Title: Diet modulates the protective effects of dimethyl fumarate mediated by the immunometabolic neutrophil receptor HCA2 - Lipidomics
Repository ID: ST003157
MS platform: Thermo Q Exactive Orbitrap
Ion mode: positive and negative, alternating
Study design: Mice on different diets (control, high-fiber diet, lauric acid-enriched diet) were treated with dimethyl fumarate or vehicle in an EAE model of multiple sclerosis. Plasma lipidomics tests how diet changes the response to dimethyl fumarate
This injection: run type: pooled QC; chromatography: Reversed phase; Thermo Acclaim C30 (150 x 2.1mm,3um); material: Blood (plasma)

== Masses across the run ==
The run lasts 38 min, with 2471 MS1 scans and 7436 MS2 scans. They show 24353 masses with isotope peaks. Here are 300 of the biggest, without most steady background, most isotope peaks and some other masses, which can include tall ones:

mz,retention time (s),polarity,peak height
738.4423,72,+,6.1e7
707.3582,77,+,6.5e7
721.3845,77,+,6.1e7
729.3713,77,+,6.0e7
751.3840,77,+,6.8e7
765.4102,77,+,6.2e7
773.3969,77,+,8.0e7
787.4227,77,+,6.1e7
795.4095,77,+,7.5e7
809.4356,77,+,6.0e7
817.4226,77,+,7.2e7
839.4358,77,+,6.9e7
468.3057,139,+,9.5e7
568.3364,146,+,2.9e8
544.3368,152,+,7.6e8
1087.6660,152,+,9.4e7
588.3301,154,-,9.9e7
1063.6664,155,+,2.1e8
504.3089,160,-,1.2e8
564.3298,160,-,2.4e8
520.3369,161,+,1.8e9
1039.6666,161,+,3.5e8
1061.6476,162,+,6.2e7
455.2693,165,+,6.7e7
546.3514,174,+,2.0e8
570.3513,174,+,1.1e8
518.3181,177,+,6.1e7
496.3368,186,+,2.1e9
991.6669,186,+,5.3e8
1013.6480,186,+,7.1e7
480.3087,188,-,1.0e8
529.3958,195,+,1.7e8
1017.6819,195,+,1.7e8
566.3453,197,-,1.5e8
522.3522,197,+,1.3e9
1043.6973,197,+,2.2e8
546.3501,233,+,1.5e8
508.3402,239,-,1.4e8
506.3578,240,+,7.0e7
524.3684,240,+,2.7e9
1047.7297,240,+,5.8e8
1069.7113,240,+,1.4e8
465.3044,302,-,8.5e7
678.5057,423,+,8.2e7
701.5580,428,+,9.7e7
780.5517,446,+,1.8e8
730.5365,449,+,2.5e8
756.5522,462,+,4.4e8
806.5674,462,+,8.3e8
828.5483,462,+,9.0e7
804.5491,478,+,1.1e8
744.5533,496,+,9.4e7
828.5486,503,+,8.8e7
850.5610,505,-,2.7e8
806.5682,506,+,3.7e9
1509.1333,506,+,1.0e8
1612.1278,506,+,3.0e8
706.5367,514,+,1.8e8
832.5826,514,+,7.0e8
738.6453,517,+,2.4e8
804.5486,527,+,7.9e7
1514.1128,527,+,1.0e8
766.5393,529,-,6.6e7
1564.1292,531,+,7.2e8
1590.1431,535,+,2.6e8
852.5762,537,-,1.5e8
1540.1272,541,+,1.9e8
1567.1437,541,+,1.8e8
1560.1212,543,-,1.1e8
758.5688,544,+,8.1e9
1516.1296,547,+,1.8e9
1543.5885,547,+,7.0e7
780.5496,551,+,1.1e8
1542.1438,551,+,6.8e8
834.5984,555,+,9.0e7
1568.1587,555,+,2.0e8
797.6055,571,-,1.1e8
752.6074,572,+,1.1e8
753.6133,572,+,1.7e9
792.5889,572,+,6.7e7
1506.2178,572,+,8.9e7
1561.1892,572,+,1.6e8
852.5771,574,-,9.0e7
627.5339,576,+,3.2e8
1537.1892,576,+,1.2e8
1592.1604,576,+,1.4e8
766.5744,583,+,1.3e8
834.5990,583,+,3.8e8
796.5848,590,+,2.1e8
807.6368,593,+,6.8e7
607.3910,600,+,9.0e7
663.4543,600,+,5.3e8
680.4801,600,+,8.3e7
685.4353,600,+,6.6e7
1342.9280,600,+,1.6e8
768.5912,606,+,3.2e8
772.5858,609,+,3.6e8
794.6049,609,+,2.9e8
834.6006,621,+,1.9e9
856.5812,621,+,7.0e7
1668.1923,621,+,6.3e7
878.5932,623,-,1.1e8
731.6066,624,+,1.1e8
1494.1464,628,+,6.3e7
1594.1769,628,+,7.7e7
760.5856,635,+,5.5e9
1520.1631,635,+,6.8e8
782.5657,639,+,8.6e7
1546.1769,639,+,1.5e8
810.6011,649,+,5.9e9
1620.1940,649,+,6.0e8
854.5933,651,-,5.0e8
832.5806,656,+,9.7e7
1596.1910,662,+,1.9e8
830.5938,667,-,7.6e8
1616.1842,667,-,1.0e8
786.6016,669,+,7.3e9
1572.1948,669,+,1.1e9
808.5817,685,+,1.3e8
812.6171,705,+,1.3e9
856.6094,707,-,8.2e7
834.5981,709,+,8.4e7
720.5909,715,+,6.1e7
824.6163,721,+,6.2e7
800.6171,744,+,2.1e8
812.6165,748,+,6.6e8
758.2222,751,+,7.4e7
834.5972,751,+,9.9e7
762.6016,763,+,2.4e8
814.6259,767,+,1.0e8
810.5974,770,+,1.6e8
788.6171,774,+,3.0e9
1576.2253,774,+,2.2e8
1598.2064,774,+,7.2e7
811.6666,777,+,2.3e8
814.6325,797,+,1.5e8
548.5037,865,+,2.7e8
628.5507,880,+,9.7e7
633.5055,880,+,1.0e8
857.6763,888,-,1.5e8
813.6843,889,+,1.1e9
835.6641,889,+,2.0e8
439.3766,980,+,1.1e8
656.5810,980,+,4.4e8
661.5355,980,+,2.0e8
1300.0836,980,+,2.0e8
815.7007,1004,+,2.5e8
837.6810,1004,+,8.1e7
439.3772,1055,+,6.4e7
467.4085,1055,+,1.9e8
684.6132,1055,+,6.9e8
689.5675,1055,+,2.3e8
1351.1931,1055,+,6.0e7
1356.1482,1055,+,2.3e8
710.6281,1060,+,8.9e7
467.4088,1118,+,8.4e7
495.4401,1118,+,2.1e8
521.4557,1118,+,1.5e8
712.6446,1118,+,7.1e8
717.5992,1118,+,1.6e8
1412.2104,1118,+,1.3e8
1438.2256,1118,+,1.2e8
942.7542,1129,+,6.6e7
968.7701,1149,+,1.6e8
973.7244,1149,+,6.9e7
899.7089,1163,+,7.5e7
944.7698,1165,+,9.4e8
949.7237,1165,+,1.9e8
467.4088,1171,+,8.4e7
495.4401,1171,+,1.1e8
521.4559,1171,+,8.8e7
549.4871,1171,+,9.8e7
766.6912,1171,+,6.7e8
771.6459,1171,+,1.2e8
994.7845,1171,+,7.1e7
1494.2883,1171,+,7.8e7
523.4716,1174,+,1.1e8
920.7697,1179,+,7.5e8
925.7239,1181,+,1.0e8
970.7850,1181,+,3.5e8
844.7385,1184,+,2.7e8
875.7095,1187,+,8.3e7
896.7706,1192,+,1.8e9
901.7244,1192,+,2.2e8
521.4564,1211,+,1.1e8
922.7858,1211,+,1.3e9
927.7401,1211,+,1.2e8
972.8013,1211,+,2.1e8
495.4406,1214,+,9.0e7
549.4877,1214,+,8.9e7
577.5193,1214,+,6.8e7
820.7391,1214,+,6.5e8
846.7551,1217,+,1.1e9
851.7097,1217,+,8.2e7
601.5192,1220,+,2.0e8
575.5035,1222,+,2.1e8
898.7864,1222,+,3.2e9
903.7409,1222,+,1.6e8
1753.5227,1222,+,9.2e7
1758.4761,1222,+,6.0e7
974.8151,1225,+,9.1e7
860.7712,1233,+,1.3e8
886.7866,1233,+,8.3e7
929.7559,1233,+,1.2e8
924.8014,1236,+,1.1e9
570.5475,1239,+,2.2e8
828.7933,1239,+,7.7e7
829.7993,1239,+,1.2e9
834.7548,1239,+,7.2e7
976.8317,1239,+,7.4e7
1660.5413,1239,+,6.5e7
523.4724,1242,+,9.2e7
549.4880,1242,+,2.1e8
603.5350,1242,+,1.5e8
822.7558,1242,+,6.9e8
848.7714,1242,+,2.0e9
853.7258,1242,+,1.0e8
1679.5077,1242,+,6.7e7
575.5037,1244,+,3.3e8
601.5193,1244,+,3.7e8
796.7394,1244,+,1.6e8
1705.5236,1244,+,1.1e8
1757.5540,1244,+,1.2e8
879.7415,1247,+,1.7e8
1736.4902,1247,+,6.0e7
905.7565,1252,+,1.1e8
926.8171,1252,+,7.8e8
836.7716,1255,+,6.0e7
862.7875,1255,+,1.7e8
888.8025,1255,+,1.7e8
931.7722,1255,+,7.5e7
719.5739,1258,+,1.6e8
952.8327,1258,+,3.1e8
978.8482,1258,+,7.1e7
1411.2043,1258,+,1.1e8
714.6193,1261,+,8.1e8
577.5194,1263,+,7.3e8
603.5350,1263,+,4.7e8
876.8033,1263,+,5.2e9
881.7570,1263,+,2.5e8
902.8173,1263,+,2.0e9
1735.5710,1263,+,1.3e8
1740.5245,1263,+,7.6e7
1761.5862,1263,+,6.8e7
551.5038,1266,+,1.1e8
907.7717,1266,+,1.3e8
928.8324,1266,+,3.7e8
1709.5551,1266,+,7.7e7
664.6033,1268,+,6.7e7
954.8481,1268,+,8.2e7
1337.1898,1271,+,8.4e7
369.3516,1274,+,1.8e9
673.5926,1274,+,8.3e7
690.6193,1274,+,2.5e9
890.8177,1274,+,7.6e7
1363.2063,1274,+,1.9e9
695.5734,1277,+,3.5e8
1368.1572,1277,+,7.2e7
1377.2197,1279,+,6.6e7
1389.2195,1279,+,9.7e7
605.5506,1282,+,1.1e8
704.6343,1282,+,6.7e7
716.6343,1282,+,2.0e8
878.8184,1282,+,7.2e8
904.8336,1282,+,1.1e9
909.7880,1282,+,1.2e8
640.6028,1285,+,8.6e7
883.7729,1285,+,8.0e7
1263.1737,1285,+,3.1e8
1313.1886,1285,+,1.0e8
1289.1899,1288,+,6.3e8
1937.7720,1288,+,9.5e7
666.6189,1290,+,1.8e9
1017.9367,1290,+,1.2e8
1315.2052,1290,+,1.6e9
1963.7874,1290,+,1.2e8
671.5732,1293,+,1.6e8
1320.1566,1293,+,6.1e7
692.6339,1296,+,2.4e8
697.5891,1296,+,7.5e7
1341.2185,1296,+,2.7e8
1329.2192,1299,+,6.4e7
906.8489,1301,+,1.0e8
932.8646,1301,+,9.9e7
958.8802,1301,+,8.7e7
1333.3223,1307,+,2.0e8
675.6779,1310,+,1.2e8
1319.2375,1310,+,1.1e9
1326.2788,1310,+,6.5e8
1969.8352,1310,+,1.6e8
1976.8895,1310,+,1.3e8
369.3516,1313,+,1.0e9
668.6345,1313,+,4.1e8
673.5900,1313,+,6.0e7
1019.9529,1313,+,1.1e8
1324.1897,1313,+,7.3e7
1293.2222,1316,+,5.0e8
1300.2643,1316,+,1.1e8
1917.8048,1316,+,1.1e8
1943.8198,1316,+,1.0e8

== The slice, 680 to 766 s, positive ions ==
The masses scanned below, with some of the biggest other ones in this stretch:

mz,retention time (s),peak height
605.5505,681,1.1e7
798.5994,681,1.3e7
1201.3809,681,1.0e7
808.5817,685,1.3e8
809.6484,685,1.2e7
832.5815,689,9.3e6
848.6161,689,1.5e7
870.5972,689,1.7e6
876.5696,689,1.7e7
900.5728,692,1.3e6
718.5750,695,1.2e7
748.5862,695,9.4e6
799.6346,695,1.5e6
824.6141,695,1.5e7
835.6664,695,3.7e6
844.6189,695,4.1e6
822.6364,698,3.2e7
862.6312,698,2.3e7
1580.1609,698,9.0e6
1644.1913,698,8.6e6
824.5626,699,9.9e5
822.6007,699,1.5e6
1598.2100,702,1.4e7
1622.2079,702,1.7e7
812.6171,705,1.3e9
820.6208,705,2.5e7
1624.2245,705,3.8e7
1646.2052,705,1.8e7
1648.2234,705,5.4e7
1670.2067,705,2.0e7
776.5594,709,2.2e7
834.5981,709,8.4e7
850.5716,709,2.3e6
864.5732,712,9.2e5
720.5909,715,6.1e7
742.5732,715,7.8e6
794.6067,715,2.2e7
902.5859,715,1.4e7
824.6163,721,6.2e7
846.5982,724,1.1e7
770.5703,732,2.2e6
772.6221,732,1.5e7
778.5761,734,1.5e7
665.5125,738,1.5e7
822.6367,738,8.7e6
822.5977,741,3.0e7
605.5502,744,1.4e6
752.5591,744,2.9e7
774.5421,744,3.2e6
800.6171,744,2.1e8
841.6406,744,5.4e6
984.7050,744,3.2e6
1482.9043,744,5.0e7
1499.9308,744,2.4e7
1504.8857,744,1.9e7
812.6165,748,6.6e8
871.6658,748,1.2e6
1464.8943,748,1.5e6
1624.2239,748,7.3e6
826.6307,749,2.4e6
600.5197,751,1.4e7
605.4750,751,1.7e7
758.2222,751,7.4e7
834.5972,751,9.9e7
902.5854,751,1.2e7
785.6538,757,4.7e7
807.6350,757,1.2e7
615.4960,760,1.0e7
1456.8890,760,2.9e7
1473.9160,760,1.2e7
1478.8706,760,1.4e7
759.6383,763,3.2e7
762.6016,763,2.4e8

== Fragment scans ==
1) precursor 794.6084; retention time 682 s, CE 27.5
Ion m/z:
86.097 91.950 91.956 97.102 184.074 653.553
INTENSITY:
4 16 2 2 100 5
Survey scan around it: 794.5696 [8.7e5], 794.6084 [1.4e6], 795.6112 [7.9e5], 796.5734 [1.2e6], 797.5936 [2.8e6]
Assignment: Lipid: PC O-38:5 (C46H84NO7P, [M+H]+).
Peaks: 184.074: C5H15NO4P+ | 86.097: C5H12N+

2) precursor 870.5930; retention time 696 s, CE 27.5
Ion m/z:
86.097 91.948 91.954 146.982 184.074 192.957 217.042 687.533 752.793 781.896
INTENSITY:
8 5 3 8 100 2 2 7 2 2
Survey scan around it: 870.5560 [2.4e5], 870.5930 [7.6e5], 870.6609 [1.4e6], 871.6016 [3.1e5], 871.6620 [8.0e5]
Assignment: Tentative composition C49H86NNaO8P+. Estimated probability 0.83. Class: Glycerophospholipids. The spectrum may be mixed.
Peaks: 146.982: C2H5NaO4P+ | 86.097: C5H12N+

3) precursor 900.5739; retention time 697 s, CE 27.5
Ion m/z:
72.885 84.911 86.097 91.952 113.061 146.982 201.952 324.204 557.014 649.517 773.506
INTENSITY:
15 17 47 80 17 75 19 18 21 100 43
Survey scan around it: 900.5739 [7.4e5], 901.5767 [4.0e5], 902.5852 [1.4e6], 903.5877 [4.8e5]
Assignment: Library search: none. No formula scored well. Fragments with one fitting formula: 113.061 C6H9O2+, 86.097 C5H12N+. Often a marker: 86.097 (leucine or isoleucine immonium); isomers are possible.

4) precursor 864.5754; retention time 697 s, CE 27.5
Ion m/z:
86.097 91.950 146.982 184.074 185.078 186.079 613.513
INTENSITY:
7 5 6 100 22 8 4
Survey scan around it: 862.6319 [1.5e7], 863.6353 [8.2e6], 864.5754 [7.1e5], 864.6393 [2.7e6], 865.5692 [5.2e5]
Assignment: Tentatively CCCCCC=CCC(O)C=CC=CCC=CCCCC(=O)OC(COC(=O)CCCCCCCCCCc1oc(CCC)c(C)c1C)COP(=O)([O-])OCC[N+](C)(C)C or a related isomer (C48H82NO10P, [M+H]+). Estimated probability 0.51. The spectrum may be mixed.
Peaks: 184.074: C5H15NO4P+ | 86.097: C5H12N+

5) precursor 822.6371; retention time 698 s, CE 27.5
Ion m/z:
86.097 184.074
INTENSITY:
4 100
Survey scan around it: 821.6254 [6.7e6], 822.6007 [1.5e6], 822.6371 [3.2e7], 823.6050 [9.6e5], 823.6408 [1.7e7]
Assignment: [M+H]+ of PC O-40:5, C48H88NO7P (rule-based lipid annotation).
Peaks: 184.074: C5H15NO4P+ | 86.097: C5H12N+

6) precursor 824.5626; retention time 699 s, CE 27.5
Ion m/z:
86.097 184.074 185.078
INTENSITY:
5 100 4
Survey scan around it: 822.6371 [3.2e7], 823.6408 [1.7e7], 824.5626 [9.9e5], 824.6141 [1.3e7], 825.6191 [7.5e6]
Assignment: Tentative composition C44H84KNO8P+. This ion alone may not settle the call. Estimated probability 0.54. The spectrum may be mixed.
Peaks: 86.097: C5H12N+

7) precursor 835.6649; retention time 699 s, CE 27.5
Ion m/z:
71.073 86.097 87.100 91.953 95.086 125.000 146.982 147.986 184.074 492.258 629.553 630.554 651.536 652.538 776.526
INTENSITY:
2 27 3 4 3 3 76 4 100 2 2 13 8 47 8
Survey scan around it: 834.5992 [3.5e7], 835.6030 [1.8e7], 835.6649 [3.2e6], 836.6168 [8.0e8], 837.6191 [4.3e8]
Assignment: Probably SM 44:5;O2, C49H91N2O6P, as [M+H]+. The spectrum may be mixed.

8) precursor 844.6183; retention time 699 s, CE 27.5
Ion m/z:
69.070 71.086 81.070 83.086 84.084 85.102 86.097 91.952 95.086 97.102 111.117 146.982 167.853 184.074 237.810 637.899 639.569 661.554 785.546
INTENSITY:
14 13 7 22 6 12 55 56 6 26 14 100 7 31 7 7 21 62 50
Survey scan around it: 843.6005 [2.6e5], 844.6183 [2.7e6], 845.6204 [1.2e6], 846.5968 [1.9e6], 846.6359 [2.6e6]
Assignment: Appears at about the same time as scan 5, and the two masses fit one molecule, C48H88NO7P, as [M+H]+ there and [M+Na]+ here. The ion is then C48H88NNaO7P+.
Peaks: 785.546: C45H79NaO7P+ | 146.982: C2H5NaO4P+ | 111.117: C8H15+ | 97.102: C7H13+ | 95.086: C7H11+ | 86.097: C5H12N+ | 85.102: C6H13+ | 83.086: C6H11+ | 81.070: C6H9+ | 71.086: C5H11+ | 69.070: C5H9+

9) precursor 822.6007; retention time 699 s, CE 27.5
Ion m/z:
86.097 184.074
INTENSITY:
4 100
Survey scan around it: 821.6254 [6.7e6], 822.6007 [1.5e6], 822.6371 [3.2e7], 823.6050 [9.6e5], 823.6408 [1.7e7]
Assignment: Tentative composition C45H86NNaO8P+. This ion alone may not settle the call. Estimated probability 0.82. The spectrum may be mixed.
Peaks: 86.097: C5H12N+

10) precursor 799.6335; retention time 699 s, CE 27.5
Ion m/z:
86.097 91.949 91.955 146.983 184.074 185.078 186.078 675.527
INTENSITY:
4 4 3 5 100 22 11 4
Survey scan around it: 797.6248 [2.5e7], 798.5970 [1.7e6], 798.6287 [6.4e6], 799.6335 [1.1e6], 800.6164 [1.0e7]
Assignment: Tentative composition C45H88N2O7P+. This ion alone may not settle the call. Estimated probability 0.64.
Peaks: 184.074: C5H15NO4P+ | 86.097: C5H12N+

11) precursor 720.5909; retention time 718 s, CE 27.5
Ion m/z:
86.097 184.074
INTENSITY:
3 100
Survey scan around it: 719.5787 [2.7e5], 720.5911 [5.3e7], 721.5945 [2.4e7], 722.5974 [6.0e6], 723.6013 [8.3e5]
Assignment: Ion formula C40H83NO7P+; adduct and structure open. Estimated probability 1.00.
Peaks: 184.074: C5H15NO4P+

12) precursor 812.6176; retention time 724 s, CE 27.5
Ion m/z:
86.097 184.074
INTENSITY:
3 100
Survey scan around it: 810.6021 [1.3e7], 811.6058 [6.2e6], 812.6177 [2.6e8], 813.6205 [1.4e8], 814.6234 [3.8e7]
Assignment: Lipid PC 38:3 (C46H86NO8P, [M+H]+); chains and positions are not fixed. Estimated probability 0.96.
Peaks: 184.074: C5H15NO4P+

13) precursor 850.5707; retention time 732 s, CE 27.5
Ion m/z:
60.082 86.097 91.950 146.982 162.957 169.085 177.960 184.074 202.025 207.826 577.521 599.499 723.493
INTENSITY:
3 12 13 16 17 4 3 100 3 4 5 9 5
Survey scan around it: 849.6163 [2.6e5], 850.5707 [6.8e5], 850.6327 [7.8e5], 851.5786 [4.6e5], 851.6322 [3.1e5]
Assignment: Elutes with scan 12, and together they fit one molecule, C46H86NO8P, as [M+H]+ there and [M+K]+ here. Lipid PC 38:3 (C46H86NO8P, [M+K]+); chains and positions are not fixed. This ion alone may not settle the call. Estimated probability 0.91.
Peaks: 723.493: C43H73KO4P+ | 577.521: C37H69O4+ | 162.957: C2H5KO4P+ | 86.097: C5H12N+

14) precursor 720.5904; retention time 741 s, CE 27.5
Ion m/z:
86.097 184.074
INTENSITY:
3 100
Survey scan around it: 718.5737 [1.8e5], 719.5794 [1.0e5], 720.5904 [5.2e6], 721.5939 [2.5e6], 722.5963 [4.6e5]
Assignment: Ion formula C40H83NO7P+; adduct and structure open. Estimated probability 1.00. Class: Glycerophospholipids.
Peaks: 184.074: C5H15NO4P+

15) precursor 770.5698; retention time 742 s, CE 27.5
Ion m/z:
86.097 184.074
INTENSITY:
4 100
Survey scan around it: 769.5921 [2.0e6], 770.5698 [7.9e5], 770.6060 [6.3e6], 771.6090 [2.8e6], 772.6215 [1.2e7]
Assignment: Tentative composition C43H81NO8P+.
Peaks: 184.074: C5H15NO4P+ | 86.097: C5H12N+

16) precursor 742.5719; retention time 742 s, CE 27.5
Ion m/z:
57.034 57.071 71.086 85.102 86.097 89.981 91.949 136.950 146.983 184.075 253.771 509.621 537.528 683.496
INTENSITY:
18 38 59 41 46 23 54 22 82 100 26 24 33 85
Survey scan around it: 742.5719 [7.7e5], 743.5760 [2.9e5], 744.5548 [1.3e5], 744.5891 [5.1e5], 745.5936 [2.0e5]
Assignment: Ion formula C40H82NNaO7P+; adduct and structure open. Estimated probability 0.94.
Peaks: 537.528: C35H69O3+ | 146.983: C2H5NaO4P+ | 86.097: C5H12N+ | 85.102: C6H13+ | 71.086: C5H11+ | 57.071: C4H9+ | 57.034: C3H5O+

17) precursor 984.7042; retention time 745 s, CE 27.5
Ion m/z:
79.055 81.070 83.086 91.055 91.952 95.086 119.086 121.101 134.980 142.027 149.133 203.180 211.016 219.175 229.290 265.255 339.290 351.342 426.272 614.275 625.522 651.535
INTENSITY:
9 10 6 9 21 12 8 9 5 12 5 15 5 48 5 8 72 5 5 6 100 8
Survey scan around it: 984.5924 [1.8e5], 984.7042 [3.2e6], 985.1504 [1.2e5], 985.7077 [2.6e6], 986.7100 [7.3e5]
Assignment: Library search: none. No formula scored well. Fragments with one fitting formula: 149.133 C11H17+, 121.101 C9H13+, 119.086 C9H11+, 95.086 C7H11+, 91.055 C7H7+, 83.086 C6H11+, 81.070 C6H9+, 79.055 C6H7+.

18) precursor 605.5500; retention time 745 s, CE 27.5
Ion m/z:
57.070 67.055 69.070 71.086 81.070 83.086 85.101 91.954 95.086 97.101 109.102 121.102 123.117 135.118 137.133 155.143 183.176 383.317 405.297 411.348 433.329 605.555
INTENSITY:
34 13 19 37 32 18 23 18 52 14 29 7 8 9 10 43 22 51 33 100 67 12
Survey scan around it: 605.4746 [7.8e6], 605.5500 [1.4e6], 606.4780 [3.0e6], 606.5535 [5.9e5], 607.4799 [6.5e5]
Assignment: Tentative composition C39H73O4+. The spectrum may be mixed.
Peaks: 605.555: C39H73O4+ precursor | 411.348: C25H47O4+ | 383.317: C23H43O4+ | 183.176: C12H23O+ | 155.143: C10H19O+ | 137.133: C10H17+ | 135.118: C10H15+ | 123.117: C9H15+ | 121.102: C9H13+ | 109.102: C8H13+ | 97.101: C7H13+ | 95.086: C7H11+ | 85.101: C6H13+ | 83.086: C6H11+ | 81.070: C6H9+ | 71.086: C5H11+ | 69.070: C5H9+ | 67.055: C5H7+ | 57.070: C4H9+

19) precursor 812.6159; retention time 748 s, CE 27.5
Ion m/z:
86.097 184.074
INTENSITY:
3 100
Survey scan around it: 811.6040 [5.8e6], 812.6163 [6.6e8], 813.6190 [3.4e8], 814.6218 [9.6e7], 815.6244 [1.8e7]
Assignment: Lipid PC 38:3 (C46H86NO8P, [M+H]+); chains and positions are not fixed. Estimated probability 0.96.
Peaks: 184.074: C5H15NO4P+

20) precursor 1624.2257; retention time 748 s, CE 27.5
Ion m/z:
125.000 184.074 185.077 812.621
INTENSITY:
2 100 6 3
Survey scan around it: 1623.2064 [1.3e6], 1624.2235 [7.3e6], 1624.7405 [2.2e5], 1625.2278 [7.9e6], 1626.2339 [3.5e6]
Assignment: Comes out with scan 19, and together they fit one molecule, C46H86NO8P, as [M+H]+ there and [2M+H]+ here. Probably PC 38:3, C46H86NO8P, as [2M+H]+. This ion alone may not settle the call. Estimated probability 0.76.
Peaks: 184.074: C5H15NO4P+

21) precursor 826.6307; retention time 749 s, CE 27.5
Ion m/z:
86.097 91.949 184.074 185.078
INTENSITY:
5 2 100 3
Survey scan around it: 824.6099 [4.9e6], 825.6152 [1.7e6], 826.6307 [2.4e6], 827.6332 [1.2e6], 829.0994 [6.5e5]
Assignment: Tentative composition C47H89NO8P+. Estimated probability 0.87.
Peaks: 184.074: C5H15NO4P+ | 86.097: C5H12N+

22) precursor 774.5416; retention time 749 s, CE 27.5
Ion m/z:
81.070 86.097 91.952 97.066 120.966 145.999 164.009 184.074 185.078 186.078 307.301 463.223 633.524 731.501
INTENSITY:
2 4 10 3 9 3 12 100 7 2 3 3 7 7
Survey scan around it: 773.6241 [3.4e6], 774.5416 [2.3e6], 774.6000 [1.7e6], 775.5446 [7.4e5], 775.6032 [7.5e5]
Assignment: Tentative composition C43H78NNaO7P+. This ion alone may not settle the call. Estimated probability 0.87. The spectrum may be mixed.
Peaks: 731.501: C41H73NaO7P+ | 633.524: C41H70NaO3+ | 164.009: C2H8NNaO4P+

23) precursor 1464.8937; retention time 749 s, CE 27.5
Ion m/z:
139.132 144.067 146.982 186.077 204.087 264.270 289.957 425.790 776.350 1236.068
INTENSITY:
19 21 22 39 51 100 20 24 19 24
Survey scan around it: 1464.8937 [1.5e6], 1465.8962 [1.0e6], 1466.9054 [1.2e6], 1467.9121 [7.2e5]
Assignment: Tentative composition C73H130N3O26+. Estimated probability 0.53.
Possible structures for C73H129N3O26 [M+H]+ (probability): GM2 d20:0/22:3, CCCCCC=CCC=CCC=CCCCCCCCCC(=O)NC(COC1OC(CO)C(OC2OC(CO)C(OC3OC(CO)C(O)C(O)C3NC(C)=O)C(OC3(C(=O)O)CC(O)C(NC(C)=O)C(C(O)C(O)CO)O3)C2O)C(O)C1O)C(O)CCCCCCCCCCCCCCCCC: 0.10 | GM2 d20:1/22:2, CCCCCC=CCC=CCCCCCCCCCCCC(=O)NC(COC1OC(CO)C(OC2OC(CO)C(OC3OC(CO)C(O)C(O)C3NC(C)=O)C(OC3(C(=O)O)CC(O)C(NC(C)=O)C(C(O)C(O)CO)O3)C2O)C(O)C1O)C(O)C=CCCCCCCCCCCCCCCC: 0.03 | something else: 0.87
Peaks: 264.270: C18H34N+ | 204.087: C8H14NO5+ | 186.077: C8H12NO4+ | 144.067: C6H10NO3+

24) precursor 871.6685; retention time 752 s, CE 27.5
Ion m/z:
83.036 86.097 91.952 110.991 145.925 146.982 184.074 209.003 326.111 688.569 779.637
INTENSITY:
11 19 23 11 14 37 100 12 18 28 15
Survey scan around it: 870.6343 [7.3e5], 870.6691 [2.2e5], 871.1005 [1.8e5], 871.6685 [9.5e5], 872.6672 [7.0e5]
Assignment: Probably SM 47:8;O2, C52H91N2O6P, as [M+H]+. Estimated probability 0.72.
Peaks: 184.074: C5H15NO4P+ | 86.097: C5H12N+

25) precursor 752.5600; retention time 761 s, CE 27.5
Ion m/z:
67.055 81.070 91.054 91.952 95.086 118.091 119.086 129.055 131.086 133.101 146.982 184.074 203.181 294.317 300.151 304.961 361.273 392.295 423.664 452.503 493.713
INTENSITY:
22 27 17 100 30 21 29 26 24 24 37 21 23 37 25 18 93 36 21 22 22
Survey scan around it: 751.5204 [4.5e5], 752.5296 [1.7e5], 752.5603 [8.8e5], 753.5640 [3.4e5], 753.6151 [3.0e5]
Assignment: Ion formula C43H79NO7P+; adduct and structure open. Estimated probability 0.98.
Peaks: 361.273: C23H37O3+ | 294.317: C20H40N+ | 203.181: C15H23+ | 184.074: C5H15NO4P+ | 133.101: C10H13+ | 131.086: C10H11+ | 129.055: C6H9O3+ | 119.086: C9H11+ | 95.086: C7H11+ | 91.054: C7H7+ | 81.070: C6H9+ | 67.055: C5H7+

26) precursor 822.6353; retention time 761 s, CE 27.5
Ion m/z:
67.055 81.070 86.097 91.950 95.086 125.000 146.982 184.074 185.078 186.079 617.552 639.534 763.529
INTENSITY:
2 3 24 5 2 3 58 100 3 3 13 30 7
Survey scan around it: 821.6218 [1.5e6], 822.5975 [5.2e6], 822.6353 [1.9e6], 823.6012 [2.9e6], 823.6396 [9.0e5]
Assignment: Likely formula C48H88NO7P ([M+H]+, ion C48H89NO7P+). This scan alone may not settle the call. Estimated probability 0.92. The spectrum may be mixed.
Peaks: 617.552: C40H73O4+ | 184.074: C5H15NO4P+ | 86.097: C5H12N+

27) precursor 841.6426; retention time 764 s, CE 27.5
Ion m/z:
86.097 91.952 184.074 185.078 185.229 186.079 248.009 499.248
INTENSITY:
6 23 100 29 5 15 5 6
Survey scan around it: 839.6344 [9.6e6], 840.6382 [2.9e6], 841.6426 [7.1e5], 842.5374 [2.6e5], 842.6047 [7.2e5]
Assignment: Tentative composition C47H90N2O8P+.
Peaks: 184.074: C5H15NO4P+ | 86.097: C5H12N+

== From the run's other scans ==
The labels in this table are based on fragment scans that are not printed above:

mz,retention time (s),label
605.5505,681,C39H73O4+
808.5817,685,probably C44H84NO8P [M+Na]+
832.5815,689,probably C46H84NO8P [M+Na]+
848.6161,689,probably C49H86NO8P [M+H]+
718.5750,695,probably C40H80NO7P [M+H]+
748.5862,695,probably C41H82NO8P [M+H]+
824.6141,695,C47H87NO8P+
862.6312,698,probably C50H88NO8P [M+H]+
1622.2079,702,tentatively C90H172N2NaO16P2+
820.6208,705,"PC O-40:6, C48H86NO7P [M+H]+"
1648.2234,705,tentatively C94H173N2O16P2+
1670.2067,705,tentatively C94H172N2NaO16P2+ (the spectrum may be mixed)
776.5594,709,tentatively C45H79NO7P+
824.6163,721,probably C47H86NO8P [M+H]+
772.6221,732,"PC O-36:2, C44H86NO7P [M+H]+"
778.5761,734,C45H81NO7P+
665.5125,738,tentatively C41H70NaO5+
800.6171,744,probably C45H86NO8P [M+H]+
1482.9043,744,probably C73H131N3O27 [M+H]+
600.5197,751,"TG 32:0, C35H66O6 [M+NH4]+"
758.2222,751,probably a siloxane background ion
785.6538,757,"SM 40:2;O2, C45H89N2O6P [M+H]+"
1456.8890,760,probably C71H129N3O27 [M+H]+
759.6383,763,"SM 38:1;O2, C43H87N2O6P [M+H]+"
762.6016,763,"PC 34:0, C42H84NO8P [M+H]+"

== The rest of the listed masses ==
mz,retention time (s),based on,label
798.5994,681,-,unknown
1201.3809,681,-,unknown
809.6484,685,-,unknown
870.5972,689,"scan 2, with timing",probably [M+Na]+ of the molecule that gives 848.6161 (C49H86NO8P)
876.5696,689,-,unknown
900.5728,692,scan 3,unknown
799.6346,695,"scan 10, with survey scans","probably an isotope peak of 796.6213, and not the ion that its scan alone suggests"
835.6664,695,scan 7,"likely SM 44:5;O2, C49H91N2O6P [M+H]+ (the spectrum may be mixed)"
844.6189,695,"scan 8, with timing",probably [M+Na]+ of the molecule that gives 822.6364 (PC O-40:5)
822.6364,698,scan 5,"PC O-40:5, C48H88NO7P [M+H]+"
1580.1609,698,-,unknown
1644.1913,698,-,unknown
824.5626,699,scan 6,tentatively C44H84KNO8P+ (the spectrum may be mixed)
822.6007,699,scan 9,tentatively C45H86NNaO8P+ (the spectrum may be mixed)
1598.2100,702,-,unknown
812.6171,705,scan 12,"PC 38:3, C46H86NO8P [M+H]+"
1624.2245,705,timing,probably [2M+H]+ of the molecule that gives 812.6171 (PC 38:3)
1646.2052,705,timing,probably [2M+Na]+ of the molecule that gives 812.6171 (PC 38:3)
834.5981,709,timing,probably [M+Na]+ of the molecule that gives 812.6171 (PC 38:3)
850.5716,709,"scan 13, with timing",probably [M+K]+ of the molecule that gives 812.6171 (PC 38:3)
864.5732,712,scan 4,"tentatively CCCCCC=CCC(O)C=CC=CCC=CCCCC(=O)OC(COC(=O)CCCCCCCCCCc1oc(CCC)c(C)c1C)COP(=O)([O-])OCC[N+](C)(C)C or an isomer, C48H82NO10P [M+H]+ (the spectrum may be mixed)"
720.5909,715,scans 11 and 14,C40H83NO7P+
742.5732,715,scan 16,C40H82NNaO7P+
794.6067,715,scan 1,"PC O-38:5, C46H84NO7P [M+H]+"
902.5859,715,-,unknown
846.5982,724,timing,probably [M+Na]+ of the molecule that gives 824.6163 (C47H86NO8P)
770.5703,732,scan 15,tentatively C43H81NO8P+
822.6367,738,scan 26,probably C48H88NO7P [M+H]+ (the spectrum may be mixed)
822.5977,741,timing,probably [M+Na]+ of the molecule that gives 800.6171 (C45H86NO8P)
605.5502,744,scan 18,tentatively C39H73O4+ (the spectrum may be mixed)
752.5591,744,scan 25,C43H79NO7P+
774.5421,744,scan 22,tentatively C43H78NNaO7P+ (the spectrum may be mixed)
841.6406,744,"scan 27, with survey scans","probably an isotope peak of 838.6307, and not the ion that its scan alone suggests"
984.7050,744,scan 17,unknown
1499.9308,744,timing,probably [M+NH4]+ of the molecule that gives 1482.9043 (C73H131N3O27)
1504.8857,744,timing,probably [M+Na]+ of the molecule that gives 1482.9043 (C73H131N3O27)
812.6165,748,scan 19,"PC 38:3, C46H86NO8P [M+H]+"
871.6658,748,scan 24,"likely SM 47:8;O2, C52H91N2O6P [M+H]+"
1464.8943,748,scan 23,tentatively C73H130N3O26+
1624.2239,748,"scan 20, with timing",probably [2M+H]+ of the molecule that gives 812.6165 (PC 38:3)
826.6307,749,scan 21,tentatively C47H89NO8P+
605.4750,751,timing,probably [M+Na]+ of the molecule that gives 600.5197 (TG 32:0)
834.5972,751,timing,probably [M+Na]+ of the molecule that gives 812.6165 (PC 38:3)
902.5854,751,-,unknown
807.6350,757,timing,probably [M+Na]+ of the molecule that gives 785.6538 (SM 40:2;O2)
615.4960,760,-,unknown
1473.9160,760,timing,probably [M+NH4]+ of the molecule that gives 1456.8890 (C71H129N3O27)
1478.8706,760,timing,probably [M+Na]+ of the molecule that gives 1456.8890 (C71H129N3O27)

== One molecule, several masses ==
- At 689 s, 2 masses probably come from one molecule, C49H86NO8P: 848.6161 [M+H]+ and 870.5972 [M+Na]+.
- At 698 s, 2 masses probably come from one molecule, PC O-40:5 (C48H88NO7P): 822.6364 [M+H]+ and 844.6189 [M+Na]+.
- At 705 s, 5 masses probably come from one molecule, PC 38:3 (C46H86NO8P): 812.6171 [M+H]+, 834.5981 [M+Na]+, 850.5716 [M+K]+, 1624.2245 [2M+H]+ and 1646.2052 [2M+Na]+.
- At 721 s, 2 masses probably come from one molecule, C47H86NO8P: 824.6163 [M+H]+ and 846.5982 [M+Na]+.
- At 744 s, 2 masses probably come from one molecule, C45H86NO8P: 800.6171 [M+H]+ and 822.5977 [M+Na]+.
- At 744 s, 3 masses probably come from one molecule, C73H131N3O27: 1482.9043 [M+H]+, 1504.8857 [M+Na]+ and 1499.9308 [M+NH4]+.
- At 748 s, 3 masses probably come from one molecule, PC 38:3 (C46H86NO8P): 812.6165 [M+H]+, 834.5972 [M+Na]+ and 1624.2239 [2M+H]+.
- At 751 s, 2 masses probably come from one molecule, TG 32:0 (C35H66O6): 600.5197 [M+NH4]+ and 605.4750 [M+Na]+.
- At 757 s, 2 masses probably come from one molecule, SM 40:2;O2 (C45H89N2O6P): 785.6538 [M+H]+ and 807.6350 [M+Na]+.
- At 760 s, 3 masses probably come from one molecule, C71H129N3O27: 1456.8890 [M+H]+, 1478.8706 [M+Na]+ and 1473.9160 [M+NH4]+.